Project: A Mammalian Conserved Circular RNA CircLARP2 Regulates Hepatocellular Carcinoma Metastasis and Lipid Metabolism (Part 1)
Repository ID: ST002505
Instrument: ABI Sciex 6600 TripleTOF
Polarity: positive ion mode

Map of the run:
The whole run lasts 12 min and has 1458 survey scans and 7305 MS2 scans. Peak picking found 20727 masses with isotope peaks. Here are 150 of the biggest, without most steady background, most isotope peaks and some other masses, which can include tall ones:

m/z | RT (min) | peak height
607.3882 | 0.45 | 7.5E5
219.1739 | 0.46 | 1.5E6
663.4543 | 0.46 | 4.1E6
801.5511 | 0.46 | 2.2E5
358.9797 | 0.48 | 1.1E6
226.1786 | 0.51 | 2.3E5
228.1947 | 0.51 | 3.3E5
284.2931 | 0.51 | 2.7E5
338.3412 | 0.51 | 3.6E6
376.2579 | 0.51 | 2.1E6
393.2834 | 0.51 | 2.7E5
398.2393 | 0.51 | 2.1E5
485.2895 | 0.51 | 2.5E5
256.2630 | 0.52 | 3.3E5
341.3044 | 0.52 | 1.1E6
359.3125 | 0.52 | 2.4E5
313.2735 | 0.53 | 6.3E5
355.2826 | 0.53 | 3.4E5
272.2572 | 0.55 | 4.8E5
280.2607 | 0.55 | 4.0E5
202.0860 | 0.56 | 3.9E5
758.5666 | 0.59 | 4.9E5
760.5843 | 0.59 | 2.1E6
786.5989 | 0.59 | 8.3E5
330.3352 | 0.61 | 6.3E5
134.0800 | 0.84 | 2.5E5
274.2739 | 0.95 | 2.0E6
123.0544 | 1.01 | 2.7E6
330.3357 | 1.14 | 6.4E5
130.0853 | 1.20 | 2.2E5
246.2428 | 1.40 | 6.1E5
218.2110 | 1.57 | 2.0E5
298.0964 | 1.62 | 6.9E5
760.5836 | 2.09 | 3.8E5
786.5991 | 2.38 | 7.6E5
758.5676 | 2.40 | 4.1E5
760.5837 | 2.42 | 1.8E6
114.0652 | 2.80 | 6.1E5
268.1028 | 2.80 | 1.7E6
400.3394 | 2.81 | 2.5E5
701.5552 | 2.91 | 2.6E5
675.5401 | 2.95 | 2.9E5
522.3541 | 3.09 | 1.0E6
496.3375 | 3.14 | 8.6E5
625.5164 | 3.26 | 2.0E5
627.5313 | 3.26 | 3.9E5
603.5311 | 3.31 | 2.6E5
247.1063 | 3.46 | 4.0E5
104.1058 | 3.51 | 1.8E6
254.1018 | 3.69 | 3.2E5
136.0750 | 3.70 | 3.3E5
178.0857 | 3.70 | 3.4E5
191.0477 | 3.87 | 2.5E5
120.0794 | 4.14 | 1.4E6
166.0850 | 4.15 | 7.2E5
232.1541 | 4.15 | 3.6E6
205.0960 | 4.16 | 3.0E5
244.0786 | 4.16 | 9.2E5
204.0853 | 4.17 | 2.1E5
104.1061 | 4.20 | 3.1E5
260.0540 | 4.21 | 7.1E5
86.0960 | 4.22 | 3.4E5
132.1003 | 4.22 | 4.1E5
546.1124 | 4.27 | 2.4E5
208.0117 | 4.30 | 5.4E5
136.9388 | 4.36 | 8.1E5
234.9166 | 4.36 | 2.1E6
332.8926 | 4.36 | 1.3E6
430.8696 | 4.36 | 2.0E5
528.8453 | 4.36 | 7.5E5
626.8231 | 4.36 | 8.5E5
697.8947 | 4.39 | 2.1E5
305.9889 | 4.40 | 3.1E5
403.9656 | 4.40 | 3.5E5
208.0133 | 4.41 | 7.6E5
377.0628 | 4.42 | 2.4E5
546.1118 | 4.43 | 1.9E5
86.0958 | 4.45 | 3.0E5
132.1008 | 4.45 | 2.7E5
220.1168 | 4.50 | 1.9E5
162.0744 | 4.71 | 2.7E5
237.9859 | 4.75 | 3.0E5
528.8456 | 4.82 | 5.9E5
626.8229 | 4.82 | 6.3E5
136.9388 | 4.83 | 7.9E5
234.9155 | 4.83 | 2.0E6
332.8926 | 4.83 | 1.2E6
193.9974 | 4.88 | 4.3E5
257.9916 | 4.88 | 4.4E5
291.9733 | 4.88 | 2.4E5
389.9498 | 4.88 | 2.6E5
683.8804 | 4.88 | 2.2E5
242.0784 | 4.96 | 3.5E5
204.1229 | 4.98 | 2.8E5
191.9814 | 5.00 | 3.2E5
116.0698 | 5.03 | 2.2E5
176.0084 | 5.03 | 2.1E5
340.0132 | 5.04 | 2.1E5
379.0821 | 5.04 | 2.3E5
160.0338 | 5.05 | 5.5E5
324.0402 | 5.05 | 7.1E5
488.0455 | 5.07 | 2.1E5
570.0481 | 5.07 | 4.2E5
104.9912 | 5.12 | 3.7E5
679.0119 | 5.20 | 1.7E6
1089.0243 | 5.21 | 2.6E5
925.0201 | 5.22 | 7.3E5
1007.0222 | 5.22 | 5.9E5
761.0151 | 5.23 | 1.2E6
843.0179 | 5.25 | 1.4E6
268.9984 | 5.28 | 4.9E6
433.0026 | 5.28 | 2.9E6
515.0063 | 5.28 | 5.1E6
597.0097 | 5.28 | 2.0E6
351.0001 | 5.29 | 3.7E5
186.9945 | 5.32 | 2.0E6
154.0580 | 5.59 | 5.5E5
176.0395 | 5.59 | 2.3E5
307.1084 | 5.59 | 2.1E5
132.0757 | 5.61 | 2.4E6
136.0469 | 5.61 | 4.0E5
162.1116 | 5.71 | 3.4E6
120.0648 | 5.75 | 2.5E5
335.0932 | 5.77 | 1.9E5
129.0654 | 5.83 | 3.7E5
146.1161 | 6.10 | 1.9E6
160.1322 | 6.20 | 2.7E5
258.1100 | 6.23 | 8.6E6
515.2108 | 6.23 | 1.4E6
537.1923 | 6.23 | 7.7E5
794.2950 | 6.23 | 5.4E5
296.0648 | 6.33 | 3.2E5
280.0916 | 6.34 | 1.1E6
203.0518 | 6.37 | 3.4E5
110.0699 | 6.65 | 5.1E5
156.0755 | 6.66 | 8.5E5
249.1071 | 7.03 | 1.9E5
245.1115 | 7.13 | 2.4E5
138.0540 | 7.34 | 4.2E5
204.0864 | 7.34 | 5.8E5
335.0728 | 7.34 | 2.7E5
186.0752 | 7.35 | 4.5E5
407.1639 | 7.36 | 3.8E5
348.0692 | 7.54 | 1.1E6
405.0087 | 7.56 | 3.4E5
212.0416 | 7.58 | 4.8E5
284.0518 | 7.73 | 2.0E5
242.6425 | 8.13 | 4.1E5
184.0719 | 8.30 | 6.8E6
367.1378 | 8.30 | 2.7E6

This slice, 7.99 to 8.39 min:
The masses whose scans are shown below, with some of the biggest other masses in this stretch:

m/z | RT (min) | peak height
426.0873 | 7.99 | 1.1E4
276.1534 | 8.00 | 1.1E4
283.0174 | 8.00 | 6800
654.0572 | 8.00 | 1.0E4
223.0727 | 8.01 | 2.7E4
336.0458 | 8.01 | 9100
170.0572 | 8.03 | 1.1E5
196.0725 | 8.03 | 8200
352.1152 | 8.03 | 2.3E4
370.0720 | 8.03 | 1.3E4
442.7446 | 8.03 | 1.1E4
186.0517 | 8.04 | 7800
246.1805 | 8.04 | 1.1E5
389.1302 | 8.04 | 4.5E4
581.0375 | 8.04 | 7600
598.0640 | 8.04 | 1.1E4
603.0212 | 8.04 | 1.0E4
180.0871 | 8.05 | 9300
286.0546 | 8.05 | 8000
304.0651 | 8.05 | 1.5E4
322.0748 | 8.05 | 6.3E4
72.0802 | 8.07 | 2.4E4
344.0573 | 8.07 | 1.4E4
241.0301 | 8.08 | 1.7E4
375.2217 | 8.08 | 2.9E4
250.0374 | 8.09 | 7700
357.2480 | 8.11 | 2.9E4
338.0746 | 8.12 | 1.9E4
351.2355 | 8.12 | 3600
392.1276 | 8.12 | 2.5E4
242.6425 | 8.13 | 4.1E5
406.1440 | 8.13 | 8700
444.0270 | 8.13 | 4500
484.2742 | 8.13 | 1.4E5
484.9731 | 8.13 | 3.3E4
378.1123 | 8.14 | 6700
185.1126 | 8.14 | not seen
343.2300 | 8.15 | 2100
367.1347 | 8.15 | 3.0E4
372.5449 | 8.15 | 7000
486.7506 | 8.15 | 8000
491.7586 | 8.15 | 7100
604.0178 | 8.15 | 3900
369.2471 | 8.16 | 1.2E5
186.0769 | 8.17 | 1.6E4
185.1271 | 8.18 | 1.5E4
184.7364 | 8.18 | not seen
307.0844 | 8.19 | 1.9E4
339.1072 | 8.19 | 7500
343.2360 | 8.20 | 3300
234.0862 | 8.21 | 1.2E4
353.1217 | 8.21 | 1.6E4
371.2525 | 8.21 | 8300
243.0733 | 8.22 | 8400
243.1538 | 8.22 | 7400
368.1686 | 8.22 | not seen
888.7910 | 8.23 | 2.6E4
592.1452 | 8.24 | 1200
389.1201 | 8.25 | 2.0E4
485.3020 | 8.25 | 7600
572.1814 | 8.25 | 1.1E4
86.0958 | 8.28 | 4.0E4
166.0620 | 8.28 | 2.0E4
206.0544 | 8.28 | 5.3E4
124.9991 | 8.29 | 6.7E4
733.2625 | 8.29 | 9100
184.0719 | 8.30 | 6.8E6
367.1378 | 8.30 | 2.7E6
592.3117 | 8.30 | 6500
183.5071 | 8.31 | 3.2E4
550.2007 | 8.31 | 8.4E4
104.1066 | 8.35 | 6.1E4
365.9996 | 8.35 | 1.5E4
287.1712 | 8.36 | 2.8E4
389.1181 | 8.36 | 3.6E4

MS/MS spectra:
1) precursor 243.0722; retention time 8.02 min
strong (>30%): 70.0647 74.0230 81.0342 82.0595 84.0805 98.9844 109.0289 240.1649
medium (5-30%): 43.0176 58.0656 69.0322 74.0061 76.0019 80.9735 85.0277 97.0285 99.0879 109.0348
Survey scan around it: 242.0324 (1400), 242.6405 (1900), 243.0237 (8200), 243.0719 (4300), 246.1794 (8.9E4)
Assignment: Low-mass fragments fit 84.0805 C5H10N+, 74.0230 C2H4NO2+, 70.0647 C4H8N+, 58.0656 C3H8N+, 43.0176 C2H3O+. The spectrum may be mixed.

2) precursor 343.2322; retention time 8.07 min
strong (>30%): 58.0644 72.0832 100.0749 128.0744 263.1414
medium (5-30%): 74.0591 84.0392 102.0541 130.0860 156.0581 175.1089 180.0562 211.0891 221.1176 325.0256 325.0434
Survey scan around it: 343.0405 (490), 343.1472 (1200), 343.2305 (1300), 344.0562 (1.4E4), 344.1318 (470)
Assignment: Low-mass fragments fit 102.0541 C4H8NO2+, 74.0591 C3H8NO+, 58.0644 C3H8N+. The spectrum may be mixed.

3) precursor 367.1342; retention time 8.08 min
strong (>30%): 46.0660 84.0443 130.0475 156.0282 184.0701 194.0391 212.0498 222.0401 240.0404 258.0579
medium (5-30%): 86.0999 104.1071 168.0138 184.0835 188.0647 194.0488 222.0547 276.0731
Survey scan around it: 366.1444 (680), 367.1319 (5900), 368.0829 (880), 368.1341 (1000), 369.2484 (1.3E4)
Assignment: Possibly a dimer of the ion at 184.0701. Precursor loses C3H9NO2 to 276.0731. Low-mass fragments fit 104.1071 C5H14NO+, 84.0443 C4H6NO+, 46.0660 C2H8N+.

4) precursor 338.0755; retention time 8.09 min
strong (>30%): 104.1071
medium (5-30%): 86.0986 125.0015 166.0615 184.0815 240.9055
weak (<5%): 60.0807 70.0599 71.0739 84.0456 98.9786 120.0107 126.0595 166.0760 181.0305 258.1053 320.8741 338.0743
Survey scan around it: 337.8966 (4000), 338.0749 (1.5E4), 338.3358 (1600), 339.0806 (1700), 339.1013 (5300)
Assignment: Best formula C15H13F2N3O2S as [M+H]+; not identified further.
Peak formulas, by exact mass: 338.0743 C15H14F2N3O2S+ precursor; 166.0760 C8H9FN3+; 166.0615 C7H8N3O2+; 120.0107 C3H6NO2S+

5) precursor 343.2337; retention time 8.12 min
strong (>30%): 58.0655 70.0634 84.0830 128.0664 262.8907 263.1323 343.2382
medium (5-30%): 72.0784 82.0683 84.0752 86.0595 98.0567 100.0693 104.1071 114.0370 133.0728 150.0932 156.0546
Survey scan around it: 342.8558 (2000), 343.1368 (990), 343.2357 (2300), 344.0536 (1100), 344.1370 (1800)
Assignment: Low-mass fragments fit 104.1071 C5H14NO+, 86.0595 C4H8NO+, 58.0655 C3H8N+. The spectrum may be mixed.

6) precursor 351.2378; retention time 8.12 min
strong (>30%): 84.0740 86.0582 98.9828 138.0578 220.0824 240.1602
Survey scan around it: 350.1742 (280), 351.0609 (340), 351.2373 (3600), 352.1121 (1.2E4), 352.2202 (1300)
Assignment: Tentative composition C18H31N4O3+. Another ion of the same compound would help confirm this. Estimated probability 0.77.
Peak formulas, by exact mass: 240.1602 C13H22NO3+

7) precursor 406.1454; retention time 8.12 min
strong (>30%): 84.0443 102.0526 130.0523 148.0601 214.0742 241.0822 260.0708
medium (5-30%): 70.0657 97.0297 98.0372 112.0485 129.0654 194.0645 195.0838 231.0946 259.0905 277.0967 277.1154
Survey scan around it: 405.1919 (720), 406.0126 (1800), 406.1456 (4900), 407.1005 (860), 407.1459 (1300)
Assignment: Tentatively H-gamma-Glu-gamma-Glu-Glu-OH, NC(CCC(=O)NC(CCC(=O)NC(CCC(=O)O)C(=O)O)C(=O)O)C(=O)O (C15H23N3O10, [M+H]+). This scan alone may not settle the call. Estimated probability 0.51.
Structure candidates for C15H23N3O10 [M+H]+, most likely first: H-gamma-Glu-gamma-Glu-Glu-OH, NC(CCC(=O)NC(CCC(=O)NC(CCC(=O)O)C(=O)O)C(=O)O)C(=O)O (0.51); H-Glu-Glu-Glu-OH, NC(CCC(=O)O)C(=O)NC(CCC(=O)O)C(=O)NC(CCC(=O)O)C(=O)O (0.05); NC(CCC(=O)NC(CCC(=O)O)C(=O)NC(CCC(=O)O)C(=O)O)C(=O)O (0.04); NC(CCC(=O)O)C(=O)NC(CCC(=O)NC(CCC(=O)O)C(=O)O)C(=O)O (0.03); not listed (0.37)
Peak formulas, by exact mass: 260.0708 C5H14N3O9+; 259.0905 C10H15N2O6+; 241.0822 C10H13N2O5+; 194.0645 C6H12NO6+; 148.0601 C5H10NO4+; 129.0654 C5H9N2O2+; 84.0443 C4H6NO+; 70.0657 C4H8N+

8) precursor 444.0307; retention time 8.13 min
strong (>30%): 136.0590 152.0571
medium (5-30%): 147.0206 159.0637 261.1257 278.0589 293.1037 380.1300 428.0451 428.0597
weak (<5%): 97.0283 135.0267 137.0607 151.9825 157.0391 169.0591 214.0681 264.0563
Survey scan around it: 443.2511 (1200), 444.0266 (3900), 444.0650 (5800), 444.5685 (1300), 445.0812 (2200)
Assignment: The ion is C10H16N5O11P2+. Estimated probability 0.98.
Structure candidates for C10H15N5O11P2 [M+H]+, most likely first: Guanosine diphosphate, Nc1nc(=O)c2ncn(C3OC(COP(=O)(O)OP(=O)(O)O)C(O)C3O)c2[nH]1 (0.36); Nc1nc2c(ncn2C2OC(CO)C(OP(=O)(O)OP(=O)(O)O)C2O)c(=O)[nH]1 (0.06); Nc1[nH]c(=O)nc2c1ncn2C1OC(COP(=O)(O)OP(=O)(O)O)C(O)C1O (0.04); Nc1nc2c(ncn2C2OC(COP(=O)(O)O)C(OP(=O)(O)O)C2O)c(=O)[nH]1 (0.04); not listed (0.50)
Peak formulas, by exact mass: 151.9825 C2H2NO7+; 147.0206 C5H8O3P+; 97.0283 C5H5O2+

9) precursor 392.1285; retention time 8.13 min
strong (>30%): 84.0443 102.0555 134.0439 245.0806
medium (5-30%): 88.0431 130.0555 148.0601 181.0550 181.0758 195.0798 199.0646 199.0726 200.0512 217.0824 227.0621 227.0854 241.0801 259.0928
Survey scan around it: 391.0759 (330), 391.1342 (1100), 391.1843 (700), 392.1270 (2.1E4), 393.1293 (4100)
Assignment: Tentative composition C14H22N3O10+. Estimated probability 0.58.
Structure candidates for C14H21N3O10 [M+H]+, most likely first: Glu-Glu-Asp, NC(CCC(=O)O)C(=O)NC(CCC(=O)O)C(=O)NC(CC(=O)O)C(=O)O (0.19); Glu-Asp-Glu, NC(CCC(=O)O)C(=O)NC(CC(=O)O)C(=O)NC(CCC(=O)O)C(=O)O (0.09); not listed (0.72)
Peak formulas, by exact mass: 259.0928 C10H15N2O6+; 241.0801 C10H13N2O5+; 227.0854 C6H15N2O7+; 217.0824 C8H13N2O5+; 200.0512 C3H10N3O7+; 199.0726 C8H11N2O4+; 181.0758 C12H9N2+; 148.0601 C5H10NO4+; 134.0439 C4H8NO4+; 102.0555 C4H8NO2+; 84.0443 C4H6NO+

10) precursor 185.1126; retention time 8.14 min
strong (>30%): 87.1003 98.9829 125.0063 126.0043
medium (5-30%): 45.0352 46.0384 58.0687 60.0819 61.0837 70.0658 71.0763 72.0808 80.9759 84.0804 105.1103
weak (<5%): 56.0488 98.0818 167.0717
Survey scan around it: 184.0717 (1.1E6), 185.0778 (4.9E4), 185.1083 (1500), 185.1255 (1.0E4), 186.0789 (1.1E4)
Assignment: Low-mass fragments fit 72.0808 C4H10N+, 70.0658 C4H8N+, 60.0819 C3H10N+.

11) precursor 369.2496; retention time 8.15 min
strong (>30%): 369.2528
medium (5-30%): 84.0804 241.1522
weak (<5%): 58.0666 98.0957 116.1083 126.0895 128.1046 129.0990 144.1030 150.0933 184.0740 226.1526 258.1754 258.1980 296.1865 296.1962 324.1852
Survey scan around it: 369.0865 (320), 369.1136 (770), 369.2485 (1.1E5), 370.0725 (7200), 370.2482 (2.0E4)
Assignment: Low-mass fragments fit 144.1030 C7H14NO2+, 84.0804 C5H10N+.

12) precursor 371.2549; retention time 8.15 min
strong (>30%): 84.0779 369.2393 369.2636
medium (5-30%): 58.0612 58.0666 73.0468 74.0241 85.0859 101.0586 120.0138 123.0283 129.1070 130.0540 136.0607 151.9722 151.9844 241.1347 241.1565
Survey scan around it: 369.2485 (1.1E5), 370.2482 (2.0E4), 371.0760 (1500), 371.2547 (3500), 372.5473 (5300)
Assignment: Tentative composition C18H33N4O4+. What was isolated is the M+2 isotope of that ion.

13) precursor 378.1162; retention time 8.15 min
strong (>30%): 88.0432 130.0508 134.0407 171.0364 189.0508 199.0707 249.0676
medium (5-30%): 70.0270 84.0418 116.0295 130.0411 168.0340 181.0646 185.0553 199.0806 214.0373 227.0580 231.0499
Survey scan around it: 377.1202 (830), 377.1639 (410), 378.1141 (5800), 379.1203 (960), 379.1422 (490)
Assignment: Unassigned.

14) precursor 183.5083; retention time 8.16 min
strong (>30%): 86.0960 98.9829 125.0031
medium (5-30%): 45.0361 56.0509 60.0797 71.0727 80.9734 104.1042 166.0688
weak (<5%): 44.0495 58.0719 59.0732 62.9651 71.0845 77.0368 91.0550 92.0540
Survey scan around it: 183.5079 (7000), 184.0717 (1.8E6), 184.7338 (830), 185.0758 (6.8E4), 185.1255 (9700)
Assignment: Unknown. The spectrum may be mixed.

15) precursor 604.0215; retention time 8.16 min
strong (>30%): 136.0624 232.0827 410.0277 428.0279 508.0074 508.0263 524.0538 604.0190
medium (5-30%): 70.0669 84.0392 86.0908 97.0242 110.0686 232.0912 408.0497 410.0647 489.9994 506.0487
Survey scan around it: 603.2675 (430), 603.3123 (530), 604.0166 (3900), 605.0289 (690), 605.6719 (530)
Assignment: Tentative composition C15H22N2NaO18P2+. What was isolated is the M+1 isotope of that ion.

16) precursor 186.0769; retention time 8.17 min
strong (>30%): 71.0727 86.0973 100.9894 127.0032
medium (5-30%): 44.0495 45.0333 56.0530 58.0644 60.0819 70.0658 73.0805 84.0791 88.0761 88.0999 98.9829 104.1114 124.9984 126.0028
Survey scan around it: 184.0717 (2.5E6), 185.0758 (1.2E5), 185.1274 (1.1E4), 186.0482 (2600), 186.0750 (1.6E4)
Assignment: Precursor loses C3H9N to 127.0032. Low-mass fragments fit 127.0032 C5H3O4+, 88.0761 C4H10NO+, 70.0658 C4H8N+, 60.0819 C3H10N+, 58.0644 C3H8N+, 45.0333 C2H5O+, 44.0495 C2H6N+. The spectrum may be mixed.

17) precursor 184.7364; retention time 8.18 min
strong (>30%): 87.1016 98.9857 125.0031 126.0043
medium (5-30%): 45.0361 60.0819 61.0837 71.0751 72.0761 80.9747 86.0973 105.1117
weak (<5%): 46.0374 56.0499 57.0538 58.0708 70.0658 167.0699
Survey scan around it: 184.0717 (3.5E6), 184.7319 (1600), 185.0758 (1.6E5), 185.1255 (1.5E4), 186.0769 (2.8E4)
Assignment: No confident match or formula.

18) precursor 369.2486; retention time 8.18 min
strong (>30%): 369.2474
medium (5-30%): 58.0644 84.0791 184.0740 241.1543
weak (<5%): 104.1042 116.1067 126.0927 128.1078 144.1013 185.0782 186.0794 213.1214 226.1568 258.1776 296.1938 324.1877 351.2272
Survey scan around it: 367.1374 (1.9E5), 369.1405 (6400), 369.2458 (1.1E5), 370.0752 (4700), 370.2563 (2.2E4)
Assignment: Tentative composition C18H33N4O4+. This scan alone may not settle the call. Estimated probability 0.80.
Peak formulas, by exact mass: 369.2474 C18H33N4O4+ precursor; 296.1938 C15H26N3O3+; 241.1543 C12H21N2O3+; 213.1214 C10H17N2O3+; 144.1013 C7H14NO2+; 128.1078 C7H14NO+; 116.1067 C6H14NO+; 58.0644 C3H8N+

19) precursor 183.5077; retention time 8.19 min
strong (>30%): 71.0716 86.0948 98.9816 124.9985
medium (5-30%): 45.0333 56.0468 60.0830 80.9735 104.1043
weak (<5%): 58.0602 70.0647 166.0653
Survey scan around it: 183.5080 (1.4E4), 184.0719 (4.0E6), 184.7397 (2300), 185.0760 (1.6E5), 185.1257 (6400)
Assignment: No annotation. The spectrum may be mixed.

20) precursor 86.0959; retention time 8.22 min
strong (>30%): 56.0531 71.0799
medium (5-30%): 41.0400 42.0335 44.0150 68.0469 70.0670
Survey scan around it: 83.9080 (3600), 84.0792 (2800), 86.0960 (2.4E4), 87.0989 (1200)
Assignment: The ion is C5H12N+. This scan alone may not settle the call. Some main peaks are unassigned, so the spectrum may be mixed.

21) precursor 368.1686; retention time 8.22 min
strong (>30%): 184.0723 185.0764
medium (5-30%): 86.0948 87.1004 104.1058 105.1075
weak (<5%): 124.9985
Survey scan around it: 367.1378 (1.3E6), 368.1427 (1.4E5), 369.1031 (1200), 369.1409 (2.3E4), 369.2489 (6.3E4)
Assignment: Low-mass fragments fit 104.1058 C5H14NO+, 86.0948 C5H12N+.

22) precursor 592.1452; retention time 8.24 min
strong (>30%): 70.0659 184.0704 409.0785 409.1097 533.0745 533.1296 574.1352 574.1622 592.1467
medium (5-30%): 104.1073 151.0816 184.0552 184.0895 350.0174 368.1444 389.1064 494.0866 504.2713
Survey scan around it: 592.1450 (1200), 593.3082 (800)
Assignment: Precursor loses H2O to 574.1352, C3H9N to 533.0745. Low-mass fragments fit 104.1073 C5H14NO+, 70.0659 C4H8N+. Candidate ion formulas, none certain: C18H30N3O19+ 0.10.

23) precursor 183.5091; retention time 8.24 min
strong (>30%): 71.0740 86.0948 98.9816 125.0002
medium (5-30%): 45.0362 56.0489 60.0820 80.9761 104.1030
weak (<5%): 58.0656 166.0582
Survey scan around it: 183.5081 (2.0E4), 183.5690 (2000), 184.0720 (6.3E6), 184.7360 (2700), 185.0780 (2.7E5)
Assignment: Unassigned. The spectrum may be mixed.

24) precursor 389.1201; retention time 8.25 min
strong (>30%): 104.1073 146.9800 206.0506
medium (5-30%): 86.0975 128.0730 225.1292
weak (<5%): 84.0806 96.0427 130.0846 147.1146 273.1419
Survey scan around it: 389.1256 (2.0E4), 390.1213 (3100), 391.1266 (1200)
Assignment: Tentative composition C10H28N2NaO8P2+. Another ion of the same compound would help confirm this. Estimated probability 0.79.
Peak formulas, by exact mass: 104.1073 C5H14NO+; 86.0975 C5H12N+

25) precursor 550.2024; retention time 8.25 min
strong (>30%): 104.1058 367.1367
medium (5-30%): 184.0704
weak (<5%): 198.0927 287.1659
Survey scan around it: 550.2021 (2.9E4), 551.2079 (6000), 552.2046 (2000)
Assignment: Low-mass fragments fit 104.1058 C5H14NO+. Candidate ion formulas, none certain: C25H32N3O11+ 0.09.

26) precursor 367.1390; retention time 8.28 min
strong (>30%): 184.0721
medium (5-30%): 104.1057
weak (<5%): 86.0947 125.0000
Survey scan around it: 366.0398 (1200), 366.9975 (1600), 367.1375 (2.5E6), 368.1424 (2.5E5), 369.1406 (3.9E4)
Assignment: The ion is C10H29N2O8P2+. Another ion of the same compound would help confirm this. Estimated probability 0.98.
Peak formulas, by exact mass: 184.0721 C5H15NO4P+; 104.1057 C5H14NO+

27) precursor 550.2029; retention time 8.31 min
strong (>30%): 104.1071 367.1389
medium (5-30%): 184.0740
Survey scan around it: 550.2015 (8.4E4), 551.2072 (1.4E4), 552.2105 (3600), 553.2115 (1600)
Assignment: Low-mass fragments fit 104.1071 C5H14NO+. Candidate ion formulas, none certain: C23H37NO12P+ 0.27; C28H33NNaO9+ 0.11.

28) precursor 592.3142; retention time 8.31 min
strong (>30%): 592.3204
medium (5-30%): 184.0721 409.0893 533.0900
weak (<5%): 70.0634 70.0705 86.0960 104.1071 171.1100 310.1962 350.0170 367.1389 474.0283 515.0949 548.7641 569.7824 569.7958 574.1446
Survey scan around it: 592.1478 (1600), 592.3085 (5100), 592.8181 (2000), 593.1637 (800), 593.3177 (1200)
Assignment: Low-mass fragments fit 104.1071 C5H14NO+, 86.0960 C5H12N+.

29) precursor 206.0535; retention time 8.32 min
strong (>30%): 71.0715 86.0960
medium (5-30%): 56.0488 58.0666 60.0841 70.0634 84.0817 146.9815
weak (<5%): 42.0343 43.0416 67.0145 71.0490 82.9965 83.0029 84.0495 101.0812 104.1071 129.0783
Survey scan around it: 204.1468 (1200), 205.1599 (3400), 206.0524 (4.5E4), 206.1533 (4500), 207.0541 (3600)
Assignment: Tentatively Phosphocholine, C[N+](C)(C)CCOP(=O)([O-])O (C5H14NO4P, [M+Na]+). Estimated probability 0.60.
Structure candidates for C5H14NO4P [M+Na]+, most likely first: Phosphocholine, C[N+](C)(C)CCOP(=O)([O-])O (0.60); not listed (0.40)
Peak formulas, by exact mass: 146.9815 C2H5NaO4P+; 86.0960 C5H12N+; 84.0817 C5H10N+; 56.0488 C3H6N+

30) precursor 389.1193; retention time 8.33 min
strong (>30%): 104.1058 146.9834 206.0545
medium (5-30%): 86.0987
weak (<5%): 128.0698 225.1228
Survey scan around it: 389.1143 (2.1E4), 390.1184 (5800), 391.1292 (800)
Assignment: Elutes with scan 29, and the two masses fit one molecule, C5H14NO4P, as [M+Na]+ there and [2M+Na]+ here. Tentatively Phosphocholine, C[N+](C)(C)CCOP(=O)([O-])O (C5H14NO4P, [2M+Na]+). Another ion of the same compound would help confirm this. Estimated probability 0.57.
Peak formulas, by exact mass: 206.0545 C5H14NNaO4P+; 104.1058 C5H14NO+

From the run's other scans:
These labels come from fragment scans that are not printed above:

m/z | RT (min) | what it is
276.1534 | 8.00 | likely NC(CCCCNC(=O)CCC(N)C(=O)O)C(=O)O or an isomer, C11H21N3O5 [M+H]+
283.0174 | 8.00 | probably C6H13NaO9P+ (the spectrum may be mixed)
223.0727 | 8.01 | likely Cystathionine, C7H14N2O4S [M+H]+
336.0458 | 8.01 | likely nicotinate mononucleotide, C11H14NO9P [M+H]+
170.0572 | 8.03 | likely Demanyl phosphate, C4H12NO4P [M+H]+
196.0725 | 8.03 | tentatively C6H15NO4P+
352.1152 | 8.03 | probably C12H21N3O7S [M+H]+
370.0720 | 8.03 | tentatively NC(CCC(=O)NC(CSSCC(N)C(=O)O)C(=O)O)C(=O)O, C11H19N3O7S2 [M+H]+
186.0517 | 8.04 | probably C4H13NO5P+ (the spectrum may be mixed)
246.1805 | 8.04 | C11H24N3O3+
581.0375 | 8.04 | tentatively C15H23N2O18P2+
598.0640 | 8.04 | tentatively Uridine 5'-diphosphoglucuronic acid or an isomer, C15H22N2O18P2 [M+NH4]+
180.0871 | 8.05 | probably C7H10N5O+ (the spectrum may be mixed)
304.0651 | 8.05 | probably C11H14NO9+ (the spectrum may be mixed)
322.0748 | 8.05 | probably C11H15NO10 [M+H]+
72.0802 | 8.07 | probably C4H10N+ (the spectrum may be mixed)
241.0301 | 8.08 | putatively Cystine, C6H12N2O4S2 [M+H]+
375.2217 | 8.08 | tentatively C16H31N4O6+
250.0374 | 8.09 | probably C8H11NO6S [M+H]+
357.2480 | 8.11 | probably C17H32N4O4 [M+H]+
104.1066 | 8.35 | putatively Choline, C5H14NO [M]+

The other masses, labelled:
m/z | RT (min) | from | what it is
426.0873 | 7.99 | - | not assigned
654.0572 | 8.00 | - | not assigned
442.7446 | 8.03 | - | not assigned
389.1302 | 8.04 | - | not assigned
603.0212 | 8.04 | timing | probably [M+Na]+ of the molecule that gives 598.0640 (tentatively Uridine 5'-diphosphoglucuronic acid or an isomer)
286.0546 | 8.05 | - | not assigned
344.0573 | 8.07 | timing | probably [M+Na]+ of the molecule that gives 322.0748 (C11H15NO10)
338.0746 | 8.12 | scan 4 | probably C15H13F2N3O2S [M+H]+
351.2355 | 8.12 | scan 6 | tentatively C18H31N4O3+
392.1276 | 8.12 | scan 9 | tentatively C14H22N3O10+
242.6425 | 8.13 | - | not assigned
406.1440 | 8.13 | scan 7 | tentatively H-gamma-Glu-gamma-Glu-Glu-OH, C15H23N3O10 [M+H]+
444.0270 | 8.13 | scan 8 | C10H16N5O11P2+
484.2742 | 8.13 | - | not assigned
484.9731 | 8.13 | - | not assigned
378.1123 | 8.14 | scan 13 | not assigned
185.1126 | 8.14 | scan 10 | not assigned
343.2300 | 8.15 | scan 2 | not assigned
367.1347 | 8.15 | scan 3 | not assigned
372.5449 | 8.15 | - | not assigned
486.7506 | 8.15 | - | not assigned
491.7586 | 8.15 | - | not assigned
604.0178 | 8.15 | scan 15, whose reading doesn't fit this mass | not assigned
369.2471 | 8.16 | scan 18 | tentatively C18H33N4O4+
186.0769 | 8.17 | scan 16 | not assigned
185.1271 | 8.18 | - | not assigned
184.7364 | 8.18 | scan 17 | not assigned
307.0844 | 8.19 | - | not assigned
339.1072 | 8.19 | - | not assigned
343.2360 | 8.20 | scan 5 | not assigned
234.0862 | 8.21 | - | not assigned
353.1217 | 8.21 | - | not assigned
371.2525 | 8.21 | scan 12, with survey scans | probably an isotope peak of 369.2471
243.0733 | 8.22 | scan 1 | not assigned
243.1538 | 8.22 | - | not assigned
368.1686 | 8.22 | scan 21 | not assigned
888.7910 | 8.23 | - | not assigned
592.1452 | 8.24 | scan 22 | not assigned
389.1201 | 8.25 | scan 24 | tentatively C10H28N2NaO8P2+
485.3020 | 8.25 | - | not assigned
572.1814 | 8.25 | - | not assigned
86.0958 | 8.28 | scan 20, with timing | C5H12N+, probably an in-source fragment of the molecule that gives 206.0544 (tentatively Phosphocholine)
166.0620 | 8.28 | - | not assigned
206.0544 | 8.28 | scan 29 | tentatively Phosphocholine, C5H14NO4P [M+Na]+
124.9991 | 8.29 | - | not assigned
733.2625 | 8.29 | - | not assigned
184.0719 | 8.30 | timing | probably [M+H]+ of the molecule that gives 206.0544 (tentatively Phosphocholine)
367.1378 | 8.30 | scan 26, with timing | probably [2M+H]+ of the molecule that gives 206.0544 (tentatively Phosphocholine)
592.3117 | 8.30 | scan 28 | not assigned
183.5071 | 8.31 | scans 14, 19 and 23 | not assigned
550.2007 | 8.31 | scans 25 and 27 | not assigned
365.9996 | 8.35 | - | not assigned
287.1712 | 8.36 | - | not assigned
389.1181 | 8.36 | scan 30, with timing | probably [2M+Na]+ of the molecule that gives 206.0544 (tentatively Phosphocholine)

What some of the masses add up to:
- At 8.04 min, 2 masses probably come from one molecule, tentatively Uridine 5'-diphosphoglucuronic acid or an isomer (C15H22N2O18P2): 598.0640 [M+NH4]+ and 603.0212 [M+Na]+.
- At 8.05 min, 2 masses probably come from one molecule, C11H15NO10: 322.0748 [M+H]+ and 344.0573 [M+Na]+.
- At 8.28 min, 5 masses probably come from one molecule, tentatively Phosphocholine (C5H14NO4P): 206.0544 [M+Na]+, 184.0719 [M+H]+, 367.1378 [2M+H]+, 389.1181 [2M+Na]+ and 86.0958 fragment.